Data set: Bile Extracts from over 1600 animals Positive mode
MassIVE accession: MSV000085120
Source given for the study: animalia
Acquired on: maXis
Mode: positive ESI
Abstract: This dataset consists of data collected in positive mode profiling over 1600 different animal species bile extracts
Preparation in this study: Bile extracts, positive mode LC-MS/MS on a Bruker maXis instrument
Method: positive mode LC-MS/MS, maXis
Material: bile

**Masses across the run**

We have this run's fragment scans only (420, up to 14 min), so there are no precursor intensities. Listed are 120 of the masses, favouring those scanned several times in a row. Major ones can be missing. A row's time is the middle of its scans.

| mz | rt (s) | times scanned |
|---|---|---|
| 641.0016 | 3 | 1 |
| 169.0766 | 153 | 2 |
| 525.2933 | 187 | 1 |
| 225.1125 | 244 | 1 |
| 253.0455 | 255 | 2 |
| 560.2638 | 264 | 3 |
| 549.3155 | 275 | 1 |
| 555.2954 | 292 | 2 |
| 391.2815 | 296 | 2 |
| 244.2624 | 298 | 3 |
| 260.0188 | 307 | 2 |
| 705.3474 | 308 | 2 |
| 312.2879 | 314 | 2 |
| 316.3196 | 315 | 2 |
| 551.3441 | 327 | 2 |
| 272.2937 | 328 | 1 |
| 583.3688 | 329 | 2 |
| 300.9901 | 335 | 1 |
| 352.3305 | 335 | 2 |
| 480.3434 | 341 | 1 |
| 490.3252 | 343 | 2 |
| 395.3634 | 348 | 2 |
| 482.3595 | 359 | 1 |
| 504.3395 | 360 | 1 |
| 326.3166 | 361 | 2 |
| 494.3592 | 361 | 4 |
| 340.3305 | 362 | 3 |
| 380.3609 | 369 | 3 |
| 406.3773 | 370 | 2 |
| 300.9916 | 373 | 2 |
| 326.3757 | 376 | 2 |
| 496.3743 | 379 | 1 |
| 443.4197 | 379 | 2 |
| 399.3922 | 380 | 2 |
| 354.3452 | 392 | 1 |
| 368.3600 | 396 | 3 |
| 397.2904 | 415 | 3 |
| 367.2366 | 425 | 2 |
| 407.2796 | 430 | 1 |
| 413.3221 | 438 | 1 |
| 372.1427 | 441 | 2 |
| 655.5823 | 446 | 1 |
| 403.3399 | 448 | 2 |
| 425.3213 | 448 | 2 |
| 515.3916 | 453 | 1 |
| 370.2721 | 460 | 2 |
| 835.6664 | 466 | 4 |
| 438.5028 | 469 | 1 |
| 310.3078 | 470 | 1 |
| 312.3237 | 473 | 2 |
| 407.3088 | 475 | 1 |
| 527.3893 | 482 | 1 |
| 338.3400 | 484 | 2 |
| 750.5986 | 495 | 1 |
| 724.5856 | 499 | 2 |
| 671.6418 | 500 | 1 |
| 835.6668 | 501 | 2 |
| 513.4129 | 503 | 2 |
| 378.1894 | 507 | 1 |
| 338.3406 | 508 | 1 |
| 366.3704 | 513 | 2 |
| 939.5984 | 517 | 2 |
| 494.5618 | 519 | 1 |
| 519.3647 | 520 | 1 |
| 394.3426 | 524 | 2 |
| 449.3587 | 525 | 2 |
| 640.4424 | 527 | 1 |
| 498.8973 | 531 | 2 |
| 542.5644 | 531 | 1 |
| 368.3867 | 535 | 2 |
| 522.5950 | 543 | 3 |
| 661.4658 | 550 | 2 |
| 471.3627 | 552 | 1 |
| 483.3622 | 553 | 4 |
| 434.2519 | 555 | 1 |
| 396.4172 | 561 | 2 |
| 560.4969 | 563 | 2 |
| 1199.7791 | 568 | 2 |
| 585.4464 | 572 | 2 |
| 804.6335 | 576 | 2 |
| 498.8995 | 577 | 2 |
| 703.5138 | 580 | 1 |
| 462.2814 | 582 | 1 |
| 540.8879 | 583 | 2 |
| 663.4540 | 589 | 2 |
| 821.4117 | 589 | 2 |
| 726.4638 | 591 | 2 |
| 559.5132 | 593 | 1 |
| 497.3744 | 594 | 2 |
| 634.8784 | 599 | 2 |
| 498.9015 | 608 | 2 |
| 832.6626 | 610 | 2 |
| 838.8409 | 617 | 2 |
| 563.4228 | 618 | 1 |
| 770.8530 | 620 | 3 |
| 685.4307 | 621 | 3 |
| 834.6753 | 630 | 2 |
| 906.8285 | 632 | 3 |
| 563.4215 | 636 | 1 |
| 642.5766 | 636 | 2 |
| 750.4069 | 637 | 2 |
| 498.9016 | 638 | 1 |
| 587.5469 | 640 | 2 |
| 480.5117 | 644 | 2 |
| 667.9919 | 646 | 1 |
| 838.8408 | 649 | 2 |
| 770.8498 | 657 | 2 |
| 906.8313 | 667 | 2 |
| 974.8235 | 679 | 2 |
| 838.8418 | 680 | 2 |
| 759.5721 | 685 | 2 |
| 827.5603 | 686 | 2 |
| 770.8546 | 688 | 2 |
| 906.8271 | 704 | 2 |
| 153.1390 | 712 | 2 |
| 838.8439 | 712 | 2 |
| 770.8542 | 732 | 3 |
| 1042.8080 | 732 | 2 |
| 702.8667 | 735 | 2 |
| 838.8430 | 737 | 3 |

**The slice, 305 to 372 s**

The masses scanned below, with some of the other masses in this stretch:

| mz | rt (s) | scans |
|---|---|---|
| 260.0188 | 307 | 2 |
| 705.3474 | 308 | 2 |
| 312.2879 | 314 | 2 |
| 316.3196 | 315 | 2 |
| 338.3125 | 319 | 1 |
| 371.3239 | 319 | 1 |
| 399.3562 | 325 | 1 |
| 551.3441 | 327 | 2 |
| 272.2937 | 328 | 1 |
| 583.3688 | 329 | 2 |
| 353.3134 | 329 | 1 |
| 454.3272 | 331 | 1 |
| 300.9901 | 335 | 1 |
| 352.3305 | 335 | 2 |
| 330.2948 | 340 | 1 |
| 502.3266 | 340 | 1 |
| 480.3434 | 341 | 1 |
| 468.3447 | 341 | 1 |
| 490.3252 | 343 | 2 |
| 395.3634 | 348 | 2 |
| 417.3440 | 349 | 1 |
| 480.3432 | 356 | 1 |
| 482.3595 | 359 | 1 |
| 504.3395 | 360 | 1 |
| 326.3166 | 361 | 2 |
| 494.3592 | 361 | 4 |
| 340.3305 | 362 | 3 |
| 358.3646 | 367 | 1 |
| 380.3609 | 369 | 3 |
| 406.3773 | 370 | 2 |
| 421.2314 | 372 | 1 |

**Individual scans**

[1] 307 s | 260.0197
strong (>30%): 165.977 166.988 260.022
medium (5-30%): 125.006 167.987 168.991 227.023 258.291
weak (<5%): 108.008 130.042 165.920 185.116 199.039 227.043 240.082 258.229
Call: Tentative formulas, best first: C9H10NO6S+ 0.40; C7H11NNaO6S+ 0.08. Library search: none.

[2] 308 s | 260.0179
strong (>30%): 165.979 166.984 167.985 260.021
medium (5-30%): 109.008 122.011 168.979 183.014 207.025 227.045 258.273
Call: No formula scored well. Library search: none.

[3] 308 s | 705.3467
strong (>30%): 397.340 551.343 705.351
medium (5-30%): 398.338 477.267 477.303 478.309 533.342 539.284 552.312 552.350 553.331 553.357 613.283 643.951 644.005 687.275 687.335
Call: Tentative formulas, best first: C38H49N4O9+ 0.09. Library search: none.

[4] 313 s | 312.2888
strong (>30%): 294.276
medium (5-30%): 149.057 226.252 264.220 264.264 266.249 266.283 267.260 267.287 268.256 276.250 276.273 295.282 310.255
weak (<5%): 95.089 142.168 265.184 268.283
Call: Composition C19H38NO2+; not identified further. This scan alone may not settle the call.
Annotated peaks: m/z 294.276 C19H36NO+ | m/z 266.283 C18H36N+ | m/z 266.249 C17H32NO+ | m/z 226.252 C15H32N+

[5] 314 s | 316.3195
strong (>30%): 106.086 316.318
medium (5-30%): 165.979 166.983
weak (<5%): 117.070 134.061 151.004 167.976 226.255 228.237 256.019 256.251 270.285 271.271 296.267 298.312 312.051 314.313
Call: Ion formula probably C19H42NO2+.
Structure candidates for C19H38O2 [M+NH4]+, most likely first: FA 19:0, CCCCCCCCCCCCCCCCCCC(=O)O, p=0.11 | Methyl stearate, CCCCCCCCCCCCCCCCCC(=O)OC, p=0.07 | none of these, p=0.82
Annotated peaks: m/z 298.312 C19H40NO+ | m/z 106.086 C4H12NO2+

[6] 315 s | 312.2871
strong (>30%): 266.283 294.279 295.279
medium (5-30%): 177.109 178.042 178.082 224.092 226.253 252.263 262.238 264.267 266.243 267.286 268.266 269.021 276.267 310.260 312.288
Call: Composition C19H38NO2+; not identified further. This scan alone may not settle the call.
Annotated peaks: m/z 312.288 C19H38NO2+ (precursor) | m/z 294.279 C19H36NO+ | m/z 276.267 C19H34N+ | m/z 268.266 C17H34NO+ | m/z 266.283 C18H36N+ | m/z 264.267 C18H34N+ | m/z 226.253 C15H32N+

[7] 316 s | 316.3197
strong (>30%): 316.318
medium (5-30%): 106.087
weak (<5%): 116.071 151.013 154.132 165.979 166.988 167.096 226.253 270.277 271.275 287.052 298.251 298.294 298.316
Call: Ion formula probably C19H42NO2+.
Structure candidates for C19H38O2 [M+NH4]+, most likely first: FA 19:0, CCCCCCCCCCCCCCCCCCC(=O)O, p=0.12 | Methyl stearate, CCCCCCCCCCCCCCCCCC(=O)OC, p=0.08 | none of these, p=0.80
Annotated peaks: m/z 316.318 C19H42NO2+ (precursor) | m/z 270.277 C17H36NO+ | m/z 226.253 C15H32N+ | m/z 106.087 C4H12NO2+

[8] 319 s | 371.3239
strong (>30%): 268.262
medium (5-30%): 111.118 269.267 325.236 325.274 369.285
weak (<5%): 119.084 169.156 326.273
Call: Composition C21H43N2O3+; not identified further. This scan alone may not settle the call.
Annotated peaks: m/z 325.274 C20H37O3+ | m/z 268.262 C17H34NO+ | m/z 119.084 C9H11+

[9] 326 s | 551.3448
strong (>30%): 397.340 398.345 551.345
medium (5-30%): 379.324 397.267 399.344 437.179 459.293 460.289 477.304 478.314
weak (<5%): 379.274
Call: Tentative formulas, best first: C26H52N2O8P+ 0.24. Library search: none.

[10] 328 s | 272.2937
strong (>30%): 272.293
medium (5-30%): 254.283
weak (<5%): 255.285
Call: Ion C17H38NO+, likely [M+H]+ of C17H37NO; structure open.
Structure candidates for C17H37NO [M+H]+, most likely first: 1-desoxymethylsphinganine (m17:0), CCCCCCCCCCCCCCCC(O)CN, p=0.10 | none of these, p=0.90
Annotated peaks: m/z 272.293 C17H38NO+ (precursor) | m/z 254.283 C17H36N+

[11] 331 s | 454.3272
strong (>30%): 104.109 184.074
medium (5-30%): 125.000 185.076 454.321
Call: Ion formula probably C22H49NO6P+. This scan alone may not settle the call.

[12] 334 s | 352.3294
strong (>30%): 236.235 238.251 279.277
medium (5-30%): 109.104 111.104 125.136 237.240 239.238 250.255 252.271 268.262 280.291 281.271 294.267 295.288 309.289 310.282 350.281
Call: Tentative formulas, best first: C21H42N3O+ 0.14. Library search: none.

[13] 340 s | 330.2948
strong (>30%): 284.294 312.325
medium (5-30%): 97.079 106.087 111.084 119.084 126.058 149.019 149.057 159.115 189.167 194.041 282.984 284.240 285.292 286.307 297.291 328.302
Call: Precursor loses CO2 to 286.307. Low-mass fragments fit 106.087 C4H12NO2+. No formula scored well. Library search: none.

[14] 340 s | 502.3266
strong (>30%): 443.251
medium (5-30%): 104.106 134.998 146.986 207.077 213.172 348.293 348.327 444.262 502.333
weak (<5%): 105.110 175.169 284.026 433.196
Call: Ion C24H50NNaO6P+, likely [M+Na]+ of C24H50NO6P; structure open. Class: Glycerophospholipids.
Annotated peaks: m/z 443.251 C21H41NaO6P+ | m/z 348.327 C23H42NO+ | m/z 175.169 C10H23O2+ | m/z 104.106 C5H14NO+

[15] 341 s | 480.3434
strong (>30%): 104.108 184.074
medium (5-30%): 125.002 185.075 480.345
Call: Elutes with scan 14, and together they fit one molecule, C24H50NO6P, as [M+Na]+ there and [M+H]+ here. The ion is then C24H51NO6P+.
Annotated peaks: m/z 480.345 C24H51NO6P+ (precursor) | m/z 104.108 C5H14NO+

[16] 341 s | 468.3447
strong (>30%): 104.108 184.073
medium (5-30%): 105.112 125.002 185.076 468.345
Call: Tentatively the lipid LPC O-15:0 (C23H50NO6P, [M+H]+).
Annotated peaks: m/z 468.345 C23H51NO6P+ (precursor) | m/z 184.073 C5H15NO4P+ | m/z 104.108 C5H14NO+

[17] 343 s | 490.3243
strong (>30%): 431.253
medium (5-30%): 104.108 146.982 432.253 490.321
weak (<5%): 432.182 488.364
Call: Elutes with scan 16, and together they fit one molecule, C23H50NO6P, as [M+H]+ there and [M+Na]+ here. Tentatively the lipid LPC O-15:0 (C23H50NO6P, [M+Na]+).
Annotated peaks: m/z 490.321 C23H50NNaO6P+ (precursor) | m/z 431.253 C20H41NaO6P+ | m/z 146.982 C2H5NaO4P+ | m/z 104.108 C5H14NO+

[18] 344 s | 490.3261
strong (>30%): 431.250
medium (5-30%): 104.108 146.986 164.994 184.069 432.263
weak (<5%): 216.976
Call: Elutes with scan 16, and together they fit one molecule, C23H50NO6P, as [M+H]+ there and [M+Na]+ here. Tentatively the lipid LPC O-15:0 (C23H50NO6P, [M+Na]+).
Annotated peaks: m/z 431.250 C20H41NaO6P+ | m/z 104.108 C5H14NO+

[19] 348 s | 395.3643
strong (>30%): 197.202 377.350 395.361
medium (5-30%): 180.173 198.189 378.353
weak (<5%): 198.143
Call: Composition C24H47N2O2+; not identified further. This scan alone may not settle the call.
Structure candidates for C24H46N2O2 [M+H]+, most likely first: 1,14-diazacyclohexacosane-2,15-dione, O=C1CCCCCCCCCCCNC(=O)CCCCCCCCCCCN1, p=0.19 | none of these, p=0.81
Annotated peaks: m/z 395.361 C24H47N2O2+ (precursor) | m/z 377.350 C24H45N2O+ | m/z 197.202 C12H25N2+ | m/z 180.173 C12H22N+

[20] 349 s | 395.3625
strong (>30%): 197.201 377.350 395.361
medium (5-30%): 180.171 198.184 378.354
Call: Ion formula probably C24H47N2O2+.
Structure candidates for C24H46N2O2 [M+H]+, most likely first: 1,14-diazacyclohexacosane-2,15-dione, O=C1CCCCCCCCCCCNC(=O)CCCCCCCCCCCN1, p=0.35 | none of these, p=0.65
Annotated peaks: m/z 395.361 C24H47N2O2+ (precursor) | m/z 377.350 C24H45N2O+ | m/z 198.184 C12H24NO+ | m/z 197.201 C12H25N2+

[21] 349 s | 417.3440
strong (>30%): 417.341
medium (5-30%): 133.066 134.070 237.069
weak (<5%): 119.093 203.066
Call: Ion formula probably C24H46N2NaO2+. This ion alone may not settle the call.
Annotated peaks: m/z 417.341 C24H46N2NaO2+ (precursor) | m/z 133.066 C9H9O+

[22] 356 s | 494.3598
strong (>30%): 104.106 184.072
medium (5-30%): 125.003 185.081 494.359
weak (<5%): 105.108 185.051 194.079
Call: Probably LPC O-17:1, C25H52NO6P, as [M+H]+.
Annotated peaks: m/z 494.359 C25H53NO6P+ (precursor) | m/z 184.072 C5H15NO4P+ | m/z 104.106 C5H14NO+

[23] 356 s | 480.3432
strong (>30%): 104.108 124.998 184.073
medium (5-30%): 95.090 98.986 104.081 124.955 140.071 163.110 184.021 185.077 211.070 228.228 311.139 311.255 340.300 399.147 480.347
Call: Ion C24H51NO6P+, likely [M+H]+ of C24H50NO6P; structure open. Class: Glycerophospholipids.
Annotated peaks: m/z 480.347 C24H51NO6P+ (precursor) | m/z 311.255 C19H35O3+ | m/z 184.073 C5H15NO4P+ | m/z 163.110 C11H15O+ | m/z 140.071 C7H10NO2+ | m/z 124.998 C2H6O4P+ | m/z 104.108 C5H14NO+

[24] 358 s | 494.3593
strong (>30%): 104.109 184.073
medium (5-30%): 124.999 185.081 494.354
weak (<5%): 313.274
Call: Probably LPC O-17:1, C25H52NO6P, as [M+H]+. This scan alone may not settle the call.
Annotated peaks: m/z 494.354 C25H53NO6P+ (precursor) | m/z 313.274 C19H37O3+ | m/z 184.073 C5H15NO4P+ | m/z 124.999 C2H6O4P+

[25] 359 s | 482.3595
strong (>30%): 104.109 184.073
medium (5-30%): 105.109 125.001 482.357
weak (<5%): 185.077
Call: Composition C24H53NO6P+; not identified further. Class: Glycerophospholipids. This scan alone may not settle the call.
Annotated peaks: m/z 482.357 C24H53NO6P+ (precursor) | m/z 184.073 C5H15NO4P+ | m/z 125.001 C2H6O4P+

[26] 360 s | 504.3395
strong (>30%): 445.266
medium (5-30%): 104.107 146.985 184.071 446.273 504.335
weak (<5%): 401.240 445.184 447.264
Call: Tentatively the lipid LPC O-16:0 (C24H52NO6P, [M+Na]+).
Annotated peaks: m/z 445.266 C21H43NaO6P+ | m/z 401.240 C19H39NaO5P+ | m/z 146.985 C4H4O4P+ | m/z 104.107 C5H14NO+

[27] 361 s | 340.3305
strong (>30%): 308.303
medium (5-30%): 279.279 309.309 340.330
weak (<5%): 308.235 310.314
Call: Ion formula probably C20H42N3O+.
Annotated peaks: m/z 308.303 C19H38N3+ | m/z 279.279 C18H35N2+

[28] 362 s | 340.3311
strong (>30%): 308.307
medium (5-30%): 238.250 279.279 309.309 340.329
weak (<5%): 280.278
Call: Ion formula probably C20H42N3O+.
Annotated peaks: m/z 340.329 C20H42N3O+ (precursor) | m/z 308.307 C19H38N3+ | m/z 279.279 C18H35N2+ | m/z 238.250 C16H32N+

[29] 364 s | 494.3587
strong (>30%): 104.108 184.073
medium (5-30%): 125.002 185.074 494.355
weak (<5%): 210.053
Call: Probably LPC O-17:1, C25H52NO6P, as [M+H]+.
Annotated peaks: m/z 494.355 C25H53NO6P+ (precursor) | m/z 184.073 C5H15NO4P+ | m/z 104.108 C5H14NO+

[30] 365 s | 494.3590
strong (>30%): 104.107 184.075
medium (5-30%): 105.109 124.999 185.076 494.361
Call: Composition C25H53NO6P+; not identified further.

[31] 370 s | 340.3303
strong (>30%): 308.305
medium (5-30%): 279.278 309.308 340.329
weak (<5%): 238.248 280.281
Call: Precursor loses CH4O to 308.305. Tentative formulas, best first: C20H42N3O+ 0.37. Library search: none.

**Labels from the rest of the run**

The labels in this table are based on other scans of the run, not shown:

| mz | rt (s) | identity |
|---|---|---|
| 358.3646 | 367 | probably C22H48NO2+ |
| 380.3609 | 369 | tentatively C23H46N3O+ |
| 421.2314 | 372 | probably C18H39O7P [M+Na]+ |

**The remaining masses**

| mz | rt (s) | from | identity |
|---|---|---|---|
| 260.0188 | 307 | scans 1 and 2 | unknown |
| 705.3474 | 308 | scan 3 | unknown |
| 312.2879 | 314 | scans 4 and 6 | probably C19H38NO2+ |
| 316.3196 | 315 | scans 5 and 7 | tentatively C19H42NO2+ |
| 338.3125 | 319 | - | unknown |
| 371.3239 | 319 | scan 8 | probably C21H43N2O3+ |
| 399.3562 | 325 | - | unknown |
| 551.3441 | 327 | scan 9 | unknown |
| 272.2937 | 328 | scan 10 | probably C17H37NO [M+H]+ |
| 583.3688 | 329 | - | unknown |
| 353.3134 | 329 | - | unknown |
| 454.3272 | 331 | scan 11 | tentatively C22H49NO6P+ |
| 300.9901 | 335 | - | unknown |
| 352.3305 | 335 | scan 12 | unknown |
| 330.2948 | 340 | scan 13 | unknown |
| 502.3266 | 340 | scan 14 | probably C24H50NO6P [M+Na]+ |
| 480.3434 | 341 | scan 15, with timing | probably [M+H]+ of the molecule that gives 502.3266 (C24H50NO6P) |
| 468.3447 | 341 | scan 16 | tentatively LPC O-15:0, C23H50NO6P [M+H]+ |
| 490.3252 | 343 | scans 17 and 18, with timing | probably [M+Na]+ of the molecule that gives 468.3447 (tentatively LPC O-15:0) |
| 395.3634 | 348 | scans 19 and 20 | probably C24H47N2O2+ |
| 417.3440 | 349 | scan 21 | tentatively C24H46N2NaO2+ |
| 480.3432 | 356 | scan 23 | probably C24H50NO6P [M+H]+ |
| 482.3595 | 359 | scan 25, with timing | probably [M+H]+ of the molecule that gives 504.3395 (tentatively LPC O-16:0) |
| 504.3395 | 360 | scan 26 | tentatively LPC O-16:0, C24H52NO6P [M+Na]+ |
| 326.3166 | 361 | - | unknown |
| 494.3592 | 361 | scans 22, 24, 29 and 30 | likely LPC O-17:1, C25H52NO6P [M+H]+ |
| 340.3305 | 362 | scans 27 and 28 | tentatively C20H42N3O+ |
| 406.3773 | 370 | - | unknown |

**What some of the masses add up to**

- At 340 s, 2 masses probably come from one molecule, C24H50NO6P: 502.3266 [M+Na]+ and 480.3434 [M+H]+.
- At 341 s, 2 masses probably come from one molecule, tentatively LPC O-15:0 (C23H50NO6P): 468.3447 [M+H]+ and 490.3252 [M+Na]+.
- At 360 s, 2 masses probably come from one molecule, tentatively LPC O-16:0 (C24H52NO6P): 504.3395 [M+Na]+ and 482.3595 [M+H]+.